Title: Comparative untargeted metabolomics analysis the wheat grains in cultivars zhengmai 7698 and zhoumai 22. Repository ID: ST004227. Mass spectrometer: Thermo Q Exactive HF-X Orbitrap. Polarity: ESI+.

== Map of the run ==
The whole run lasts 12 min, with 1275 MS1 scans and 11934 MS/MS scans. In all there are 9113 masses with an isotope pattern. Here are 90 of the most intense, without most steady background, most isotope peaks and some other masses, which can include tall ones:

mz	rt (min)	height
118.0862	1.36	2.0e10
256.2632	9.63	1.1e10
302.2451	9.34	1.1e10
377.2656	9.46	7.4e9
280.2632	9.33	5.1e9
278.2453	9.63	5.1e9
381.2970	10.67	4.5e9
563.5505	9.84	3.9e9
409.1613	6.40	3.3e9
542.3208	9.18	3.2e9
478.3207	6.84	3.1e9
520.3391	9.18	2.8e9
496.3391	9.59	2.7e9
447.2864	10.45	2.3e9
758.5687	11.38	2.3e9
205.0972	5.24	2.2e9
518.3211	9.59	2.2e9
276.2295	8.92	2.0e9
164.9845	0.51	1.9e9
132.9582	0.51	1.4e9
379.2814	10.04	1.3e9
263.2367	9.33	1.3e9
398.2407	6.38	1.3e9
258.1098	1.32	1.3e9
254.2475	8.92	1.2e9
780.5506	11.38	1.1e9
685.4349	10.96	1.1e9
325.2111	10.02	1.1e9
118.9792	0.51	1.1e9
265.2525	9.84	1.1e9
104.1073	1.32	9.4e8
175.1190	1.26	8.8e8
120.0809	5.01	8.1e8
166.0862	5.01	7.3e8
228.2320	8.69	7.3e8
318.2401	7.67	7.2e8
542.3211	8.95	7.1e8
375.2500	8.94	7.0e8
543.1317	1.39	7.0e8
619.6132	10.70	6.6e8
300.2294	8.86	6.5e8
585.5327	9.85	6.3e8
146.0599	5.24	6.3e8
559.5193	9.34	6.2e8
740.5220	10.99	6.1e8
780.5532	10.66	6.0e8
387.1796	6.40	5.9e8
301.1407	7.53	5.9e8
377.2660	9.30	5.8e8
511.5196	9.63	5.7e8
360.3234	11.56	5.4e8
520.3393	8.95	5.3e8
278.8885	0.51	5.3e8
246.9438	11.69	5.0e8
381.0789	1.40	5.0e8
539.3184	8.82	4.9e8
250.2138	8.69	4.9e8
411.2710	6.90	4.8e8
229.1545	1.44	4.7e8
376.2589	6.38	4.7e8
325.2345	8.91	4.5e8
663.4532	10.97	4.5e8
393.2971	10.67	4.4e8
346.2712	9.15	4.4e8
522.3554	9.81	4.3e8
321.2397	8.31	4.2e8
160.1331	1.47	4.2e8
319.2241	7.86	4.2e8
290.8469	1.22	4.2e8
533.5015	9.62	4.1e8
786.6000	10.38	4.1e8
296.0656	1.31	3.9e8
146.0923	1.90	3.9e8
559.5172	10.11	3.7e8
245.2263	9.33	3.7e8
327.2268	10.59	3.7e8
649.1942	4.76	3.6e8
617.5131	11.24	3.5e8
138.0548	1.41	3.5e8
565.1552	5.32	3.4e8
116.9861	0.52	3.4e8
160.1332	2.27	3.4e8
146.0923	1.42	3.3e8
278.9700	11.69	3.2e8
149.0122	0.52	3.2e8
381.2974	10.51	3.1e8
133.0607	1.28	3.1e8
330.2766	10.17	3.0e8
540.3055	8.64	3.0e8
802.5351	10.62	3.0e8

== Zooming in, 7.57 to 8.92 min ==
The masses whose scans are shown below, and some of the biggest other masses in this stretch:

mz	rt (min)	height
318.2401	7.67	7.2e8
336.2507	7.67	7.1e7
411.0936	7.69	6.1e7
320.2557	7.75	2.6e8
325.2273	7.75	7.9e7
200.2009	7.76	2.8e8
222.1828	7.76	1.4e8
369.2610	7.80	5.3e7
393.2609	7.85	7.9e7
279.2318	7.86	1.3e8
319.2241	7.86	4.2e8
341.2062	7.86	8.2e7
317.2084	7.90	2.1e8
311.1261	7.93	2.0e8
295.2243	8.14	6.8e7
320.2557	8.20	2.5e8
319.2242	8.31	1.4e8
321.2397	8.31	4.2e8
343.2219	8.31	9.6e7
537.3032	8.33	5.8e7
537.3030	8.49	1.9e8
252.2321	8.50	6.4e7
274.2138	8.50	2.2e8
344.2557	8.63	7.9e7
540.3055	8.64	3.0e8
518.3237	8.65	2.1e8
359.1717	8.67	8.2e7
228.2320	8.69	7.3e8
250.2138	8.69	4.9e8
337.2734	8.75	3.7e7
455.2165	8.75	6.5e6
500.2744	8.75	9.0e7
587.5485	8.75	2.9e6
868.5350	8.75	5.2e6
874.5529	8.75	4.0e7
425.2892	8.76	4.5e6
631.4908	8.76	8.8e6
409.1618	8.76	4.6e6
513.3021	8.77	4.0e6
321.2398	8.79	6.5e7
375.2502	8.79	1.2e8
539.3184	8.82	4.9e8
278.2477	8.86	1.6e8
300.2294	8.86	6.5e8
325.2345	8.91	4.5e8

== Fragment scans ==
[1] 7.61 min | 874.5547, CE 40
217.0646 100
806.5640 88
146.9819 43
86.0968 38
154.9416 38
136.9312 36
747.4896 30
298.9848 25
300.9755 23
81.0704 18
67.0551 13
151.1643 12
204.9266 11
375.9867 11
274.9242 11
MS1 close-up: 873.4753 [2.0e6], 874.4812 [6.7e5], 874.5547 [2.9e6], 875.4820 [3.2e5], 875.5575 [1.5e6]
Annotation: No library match. Formula: undetermined. Low-mass fragments fit 86.0968 C5H12N+, 81.0704 C6H9+. Possible markers: 86.0968 (leucine or isoleucine immonium).

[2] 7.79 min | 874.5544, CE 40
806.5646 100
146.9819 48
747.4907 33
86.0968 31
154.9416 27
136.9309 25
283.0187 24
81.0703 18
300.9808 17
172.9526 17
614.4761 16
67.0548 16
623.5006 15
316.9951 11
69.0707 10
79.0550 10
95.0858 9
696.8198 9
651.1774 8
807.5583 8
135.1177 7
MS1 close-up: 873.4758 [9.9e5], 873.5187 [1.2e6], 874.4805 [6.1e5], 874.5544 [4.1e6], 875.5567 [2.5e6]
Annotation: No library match. Formula: undetermined. Low-mass fragments fit 135.1177 C10H15+, 95.0858 C7H11+, 86.0968 C5H12N+, 81.0703 C6H9+, 79.0550 C6H7+, 69.0707 C5H9+, 67.0548 C5H7+. Possible markers: 86.0968 (leucine or isoleucine immonium).

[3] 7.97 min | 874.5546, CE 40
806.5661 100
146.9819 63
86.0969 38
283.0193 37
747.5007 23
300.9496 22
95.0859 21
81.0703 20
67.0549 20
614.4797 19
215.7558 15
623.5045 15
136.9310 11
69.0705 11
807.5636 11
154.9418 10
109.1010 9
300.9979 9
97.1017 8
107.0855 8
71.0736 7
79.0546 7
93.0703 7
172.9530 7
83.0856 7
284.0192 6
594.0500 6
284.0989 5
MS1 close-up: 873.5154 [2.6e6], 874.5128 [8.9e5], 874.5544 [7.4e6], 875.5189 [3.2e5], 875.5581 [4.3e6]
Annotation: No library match. Formula: undetermined. Low-mass fragments fit 109.1010 C8H13+, 107.0855 C8H11+, 97.1017 C7H13+, 95.0859 C7H11+, 93.0703 C7H9+, 86.0969 C5H12N+, 83.0856 C6H11+, 81.0703 C6H9+, 79.0546 C6H7+, 69.0705 C5H9+, 67.0549 C5H7+. Possible markers: 86.0969 (leucine or isoleucine immonium).

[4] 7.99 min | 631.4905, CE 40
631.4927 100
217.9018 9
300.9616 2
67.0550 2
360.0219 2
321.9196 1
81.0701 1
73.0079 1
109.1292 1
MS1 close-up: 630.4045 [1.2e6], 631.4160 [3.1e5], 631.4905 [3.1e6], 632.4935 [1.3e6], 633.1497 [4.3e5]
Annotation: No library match. Formula: undetermined. Low-mass fragments fit 81.0701 C6H9+, 67.0550 C5H7+.

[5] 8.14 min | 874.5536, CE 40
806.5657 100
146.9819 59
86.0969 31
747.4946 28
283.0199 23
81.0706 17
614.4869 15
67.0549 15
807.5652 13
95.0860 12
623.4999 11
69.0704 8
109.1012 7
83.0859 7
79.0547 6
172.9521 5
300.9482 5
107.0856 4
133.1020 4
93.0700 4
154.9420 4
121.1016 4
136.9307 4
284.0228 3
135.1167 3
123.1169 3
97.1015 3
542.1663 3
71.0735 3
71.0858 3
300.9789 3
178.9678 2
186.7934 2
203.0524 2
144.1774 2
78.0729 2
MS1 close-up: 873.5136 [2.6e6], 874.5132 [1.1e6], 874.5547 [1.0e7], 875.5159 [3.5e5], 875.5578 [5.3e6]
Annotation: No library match. Formula: undetermined. Low-mass fragments fit 109.1012 C8H13+, 95.0860 C7H11+, 86.0969 C5H12N+, 83.0859 C6H11+, 81.0706 C6H9+, 79.0547 C6H7+, 69.0704 C5H9+, 67.0549 C5H7+. Possible markers: 86.0969 (leucine or isoleucine immonium).

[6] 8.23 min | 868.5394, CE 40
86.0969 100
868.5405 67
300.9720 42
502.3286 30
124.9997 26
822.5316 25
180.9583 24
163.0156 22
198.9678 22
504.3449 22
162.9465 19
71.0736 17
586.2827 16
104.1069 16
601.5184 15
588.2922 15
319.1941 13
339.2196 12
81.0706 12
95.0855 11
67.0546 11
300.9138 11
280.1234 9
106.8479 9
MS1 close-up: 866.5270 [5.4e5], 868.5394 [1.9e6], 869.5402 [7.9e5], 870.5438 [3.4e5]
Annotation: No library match. Formula: undetermined. Low-mass fragments fit 104.1069 C5H14NO+, 95.0855 C7H11+, 86.0969 C5H12N+, 81.0706 C6H9+, 67.0546 C5H7+. Possible markers: 104.1069 (choline), 86.0969 (leucine or isoleucine immonium).

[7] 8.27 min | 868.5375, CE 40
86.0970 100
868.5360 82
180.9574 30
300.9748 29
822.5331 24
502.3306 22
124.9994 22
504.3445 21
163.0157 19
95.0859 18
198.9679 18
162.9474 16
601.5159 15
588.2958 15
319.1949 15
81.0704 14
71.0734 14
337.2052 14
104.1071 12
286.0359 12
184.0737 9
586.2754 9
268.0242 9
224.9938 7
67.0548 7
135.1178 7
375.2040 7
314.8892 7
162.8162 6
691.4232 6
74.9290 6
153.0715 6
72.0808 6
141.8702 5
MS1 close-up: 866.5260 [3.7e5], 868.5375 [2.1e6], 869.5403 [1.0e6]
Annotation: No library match. Formula: undetermined. Mass differences fit CH2O2 to 822.5331. Low-mass fragments fit 135.1178 C10H15+, 104.1071 C5H14NO+, 95.0859 C7H11+, 86.0970 C5H12N+, 81.0704 C6H9+, 72.0808 C4H10N+, 67.0548 C5H7+.

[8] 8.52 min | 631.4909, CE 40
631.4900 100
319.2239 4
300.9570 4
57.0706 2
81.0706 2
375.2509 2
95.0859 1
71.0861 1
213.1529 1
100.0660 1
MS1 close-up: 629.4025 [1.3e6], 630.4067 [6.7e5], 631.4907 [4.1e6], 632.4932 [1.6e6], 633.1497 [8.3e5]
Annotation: Ion formula C37H68NaO6+; adduct and structure open.

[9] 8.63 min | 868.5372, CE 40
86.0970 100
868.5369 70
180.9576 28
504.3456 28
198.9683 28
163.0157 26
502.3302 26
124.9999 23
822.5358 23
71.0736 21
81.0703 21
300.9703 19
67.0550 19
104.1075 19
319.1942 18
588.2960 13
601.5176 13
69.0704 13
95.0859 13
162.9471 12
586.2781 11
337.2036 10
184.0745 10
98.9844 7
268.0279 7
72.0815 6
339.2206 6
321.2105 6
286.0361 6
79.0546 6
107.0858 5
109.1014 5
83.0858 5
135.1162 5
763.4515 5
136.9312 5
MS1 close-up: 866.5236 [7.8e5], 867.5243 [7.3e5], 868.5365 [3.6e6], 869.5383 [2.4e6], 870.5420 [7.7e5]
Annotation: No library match. Formula: undetermined. Mass differences fit CH2O2 to 822.5358. Low-mass fragments fit 109.1014 C8H13+, 107.0858 C8H11+, 104.1075 C5H14NO+, 95.0859 C7H11+, 86.0970 C5H12N+, 83.0858 C6H11+, 81.0703 C6H9+, 79.0546 C6H7+, 72.0815 C4H10N+, 69.0704 C5H9+, 67.0550 C5H7+. Possible markers: 104.1075 (choline).

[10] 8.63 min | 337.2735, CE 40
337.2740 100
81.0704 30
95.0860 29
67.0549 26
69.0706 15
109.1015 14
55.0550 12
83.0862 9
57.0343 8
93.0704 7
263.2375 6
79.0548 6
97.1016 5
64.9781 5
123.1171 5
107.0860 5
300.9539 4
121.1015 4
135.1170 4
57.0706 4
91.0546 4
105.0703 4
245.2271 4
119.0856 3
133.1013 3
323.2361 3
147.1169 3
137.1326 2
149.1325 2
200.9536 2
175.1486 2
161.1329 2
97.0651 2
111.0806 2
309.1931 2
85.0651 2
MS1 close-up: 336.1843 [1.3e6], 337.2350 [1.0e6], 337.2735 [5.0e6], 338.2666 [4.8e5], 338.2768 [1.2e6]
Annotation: Ion formula C21H37O3+; adduct and structure open.
Peaks:
  55.0550 C4H7+
  57.0343 C3H5O+
  57.0706 C4H9+
  67.0549 C5H7+
  69.0706 C5H9+
  79.0548 C6H7+
  81.0704 C6H9+
  83.0862 C6H11+
  85.0651 C5H9O+
  91.0546 C7H7+
  93.0704 C7H9+
  95.0860 C7H11+
  97.0651 C6H9O+
  97.1016 C7H13+
  105.0703 C8H9+
  107.0860 C8H11+
  109.1015 C8H13+
  111.0806 C7H11O+
  119.0856 C9H11+
  121.1015 C9H13+
  123.1171 C9H15+
  133.1013 C10H13+
  135.1170 C10H15+
  137.1326 C10H17+
  147.1169 C11H15+
  149.1325 C11H17+
  161.1329 C12H17+
  175.1486 C13H19+
  245.2271 C18H29+
  263.2375 C18H31O+
  337.2740 C21H37O3+ precursor

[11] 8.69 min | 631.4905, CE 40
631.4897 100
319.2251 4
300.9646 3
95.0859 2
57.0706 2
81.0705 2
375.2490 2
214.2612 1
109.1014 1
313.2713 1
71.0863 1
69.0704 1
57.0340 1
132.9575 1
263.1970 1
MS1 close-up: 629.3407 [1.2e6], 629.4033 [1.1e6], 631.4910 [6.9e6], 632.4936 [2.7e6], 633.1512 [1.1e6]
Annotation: Ion formula probably C37H68NaO6+.
Peaks:
  57.0340 C3H5O+
  57.0706 C4H9+
  69.0704 C5H9+
  71.0863 C5H11+
  81.0705 C6H9+
  95.0859 C7H11+
  109.1014 C8H13+
  319.2251 C18H32NaO3+
  631.4897 C37H68NaO6+ precursor

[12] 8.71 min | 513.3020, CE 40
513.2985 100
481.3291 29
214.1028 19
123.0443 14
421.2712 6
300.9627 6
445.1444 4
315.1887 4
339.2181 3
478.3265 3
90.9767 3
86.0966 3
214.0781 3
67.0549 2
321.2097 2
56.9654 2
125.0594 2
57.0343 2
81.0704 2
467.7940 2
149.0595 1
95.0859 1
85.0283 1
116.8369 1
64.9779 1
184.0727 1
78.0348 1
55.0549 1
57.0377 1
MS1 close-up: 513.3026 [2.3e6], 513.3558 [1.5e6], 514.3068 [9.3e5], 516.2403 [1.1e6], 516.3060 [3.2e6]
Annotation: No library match. Formula: undetermined. Low-mass fragments fit 123.0443 C7H7O2+, 86.0966 C5H12N+, 81.0704 C6H9+, 67.0549 C5H7+.

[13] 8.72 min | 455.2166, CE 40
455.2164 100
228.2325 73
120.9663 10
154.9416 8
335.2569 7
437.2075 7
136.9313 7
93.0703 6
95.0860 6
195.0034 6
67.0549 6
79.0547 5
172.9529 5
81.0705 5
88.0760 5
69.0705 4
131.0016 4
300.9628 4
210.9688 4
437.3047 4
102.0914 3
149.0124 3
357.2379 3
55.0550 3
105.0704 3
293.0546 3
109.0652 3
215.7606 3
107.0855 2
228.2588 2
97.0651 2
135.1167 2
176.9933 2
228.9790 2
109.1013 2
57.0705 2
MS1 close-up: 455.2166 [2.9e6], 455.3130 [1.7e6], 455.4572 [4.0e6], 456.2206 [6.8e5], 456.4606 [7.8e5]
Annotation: Ion formula C21H37NaO7P+; adduct and structure open. The spectrum may be mixed.

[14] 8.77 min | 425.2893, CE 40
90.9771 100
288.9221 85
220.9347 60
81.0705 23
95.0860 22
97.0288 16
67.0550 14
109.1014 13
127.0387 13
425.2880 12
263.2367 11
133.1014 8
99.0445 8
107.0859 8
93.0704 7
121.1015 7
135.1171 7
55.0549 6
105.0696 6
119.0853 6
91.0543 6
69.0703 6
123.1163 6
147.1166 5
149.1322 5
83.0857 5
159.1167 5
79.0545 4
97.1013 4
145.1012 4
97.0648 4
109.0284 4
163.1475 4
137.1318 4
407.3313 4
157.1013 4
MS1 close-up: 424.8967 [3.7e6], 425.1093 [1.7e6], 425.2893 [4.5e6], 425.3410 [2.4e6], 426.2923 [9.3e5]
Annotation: Ion formula probably C24H41O6+. The call may need more than this one scan. Some main peaks are unassigned, so the spectrum may be mixed. The spectrum may be mixed.

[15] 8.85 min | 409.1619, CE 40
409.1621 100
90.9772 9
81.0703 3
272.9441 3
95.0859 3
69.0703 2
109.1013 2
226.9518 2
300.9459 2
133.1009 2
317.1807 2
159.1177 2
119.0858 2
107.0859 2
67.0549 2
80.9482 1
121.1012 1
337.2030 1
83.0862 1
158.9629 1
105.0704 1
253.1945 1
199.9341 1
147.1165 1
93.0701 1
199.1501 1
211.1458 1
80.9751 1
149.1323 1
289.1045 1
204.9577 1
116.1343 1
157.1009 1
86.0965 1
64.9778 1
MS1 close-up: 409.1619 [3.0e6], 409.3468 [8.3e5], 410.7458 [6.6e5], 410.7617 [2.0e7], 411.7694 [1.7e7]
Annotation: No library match. Formula: undetermined. Low-mass fragments fit 159.1177 C12H15+, 149.1323 C11H17+, 133.1009 C10H13+, 121.1012 C9H13+, 119.0858 C9H11+, 109.1013 C8H13+, 107.0859 C8H11+, 105.0704 C8H9+, 95.0859 C7H11+, 93.0701 C7H9+, 86.0965 C5H12N+, 83.0862 C6H11+, 81.0703 C6H9+, 69.0703 C5H9+, 67.0549 C5H7+.

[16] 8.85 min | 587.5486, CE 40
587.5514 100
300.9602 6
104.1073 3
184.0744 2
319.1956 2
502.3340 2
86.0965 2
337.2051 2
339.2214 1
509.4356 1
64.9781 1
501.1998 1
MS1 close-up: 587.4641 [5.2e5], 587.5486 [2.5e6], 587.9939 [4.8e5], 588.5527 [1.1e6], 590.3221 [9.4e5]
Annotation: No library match. Formula: undetermined. Low-mass fragments fit 104.1073 C5H14NO+, 86.0965 C5H12N+. Possible markers: 104.1073 (choline).

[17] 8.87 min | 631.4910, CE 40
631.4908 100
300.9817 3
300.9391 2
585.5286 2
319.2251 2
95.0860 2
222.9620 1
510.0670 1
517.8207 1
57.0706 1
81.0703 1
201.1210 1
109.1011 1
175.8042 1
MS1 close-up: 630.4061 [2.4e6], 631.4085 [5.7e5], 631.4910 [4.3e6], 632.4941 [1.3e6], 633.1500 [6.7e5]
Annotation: Ion formula probably C37H68NaO6+. A better scan would help confirm this.

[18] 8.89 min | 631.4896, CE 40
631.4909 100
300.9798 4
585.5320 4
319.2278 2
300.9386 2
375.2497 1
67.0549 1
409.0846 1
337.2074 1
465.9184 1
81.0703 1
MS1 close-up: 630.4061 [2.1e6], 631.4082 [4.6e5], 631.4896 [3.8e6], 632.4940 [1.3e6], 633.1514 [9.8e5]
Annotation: Ion formula probably C37H68NaO6+. A better scan would help confirm this.

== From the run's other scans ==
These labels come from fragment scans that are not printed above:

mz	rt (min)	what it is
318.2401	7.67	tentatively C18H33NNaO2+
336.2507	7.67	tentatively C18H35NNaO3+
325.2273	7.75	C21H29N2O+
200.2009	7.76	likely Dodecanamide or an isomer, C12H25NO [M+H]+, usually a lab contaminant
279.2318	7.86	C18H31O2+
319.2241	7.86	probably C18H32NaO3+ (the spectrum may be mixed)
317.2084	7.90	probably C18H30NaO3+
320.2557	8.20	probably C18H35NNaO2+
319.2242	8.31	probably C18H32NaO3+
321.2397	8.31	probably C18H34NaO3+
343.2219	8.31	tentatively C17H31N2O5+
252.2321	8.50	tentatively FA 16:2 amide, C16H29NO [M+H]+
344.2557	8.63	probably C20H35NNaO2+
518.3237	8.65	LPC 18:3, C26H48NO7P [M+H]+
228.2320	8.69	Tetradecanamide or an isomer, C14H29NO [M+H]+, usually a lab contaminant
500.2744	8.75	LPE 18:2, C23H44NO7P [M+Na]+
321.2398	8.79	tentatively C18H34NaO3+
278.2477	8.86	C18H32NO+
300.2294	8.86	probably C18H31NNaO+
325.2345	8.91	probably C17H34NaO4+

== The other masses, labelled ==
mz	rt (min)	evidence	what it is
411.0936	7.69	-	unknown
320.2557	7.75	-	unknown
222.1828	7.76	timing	probably [M+Na]+ of the molecule that gives 200.2009 (likely Dodecanamide or an isomer), usually a lab contaminant
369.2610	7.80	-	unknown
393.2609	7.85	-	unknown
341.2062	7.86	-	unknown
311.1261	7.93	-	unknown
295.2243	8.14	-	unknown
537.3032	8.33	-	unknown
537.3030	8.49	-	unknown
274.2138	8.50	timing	probably [M+Na]+ of the molecule that gives 252.2321 (tentatively FA 16:2 amide)
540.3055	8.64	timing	probably [M+Na]+ of the molecule that gives 518.3237 (LPC 18:3)
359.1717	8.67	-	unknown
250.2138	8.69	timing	probably [M+Na]+ of the molecule that gives 228.2320 (Tetradecanamide or an isomer), usually a lab contaminant
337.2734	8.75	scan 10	C21H37O3+
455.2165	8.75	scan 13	probably C21H37NaO7P+ (the spectrum may be mixed)
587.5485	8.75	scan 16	unknown
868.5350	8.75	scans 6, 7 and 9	unknown
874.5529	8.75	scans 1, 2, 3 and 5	unknown
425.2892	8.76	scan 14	tentatively C24H41O6+ (the spectrum may be mixed)
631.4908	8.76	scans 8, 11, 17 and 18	probably C37H68NaO6+
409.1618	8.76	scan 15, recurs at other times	unknown (perhaps background, or a peak's tail)
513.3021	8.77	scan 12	unknown
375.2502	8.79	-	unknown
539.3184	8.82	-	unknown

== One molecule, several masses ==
- At 7.76 min, 2 masses probably come from one molecule, likely Dodecanamide or an isomer (C12H25NO), usually a lab contaminant: 200.2009 [M+H]+ and 222.1828 [M+Na]+.
- At 8.50 min, 2 masses probably come from one molecule, tentatively FA 16:2 amide (C16H29NO): 252.2321 [M+H]+ and 274.2138 [M+Na]+.
- At 8.65 min, 2 masses probably come from one molecule, LPC 18:3 (C26H48NO7P): 518.3237 [M+H]+ and 540.3055 [M+Na]+.
- At 8.69 min, 2 masses probably come from one molecule, Tetradecanamide or an isomer (C14H29NO), usually a lab contaminant: 228.2320 [M+H]+ and 250.2138 [M+Na]+.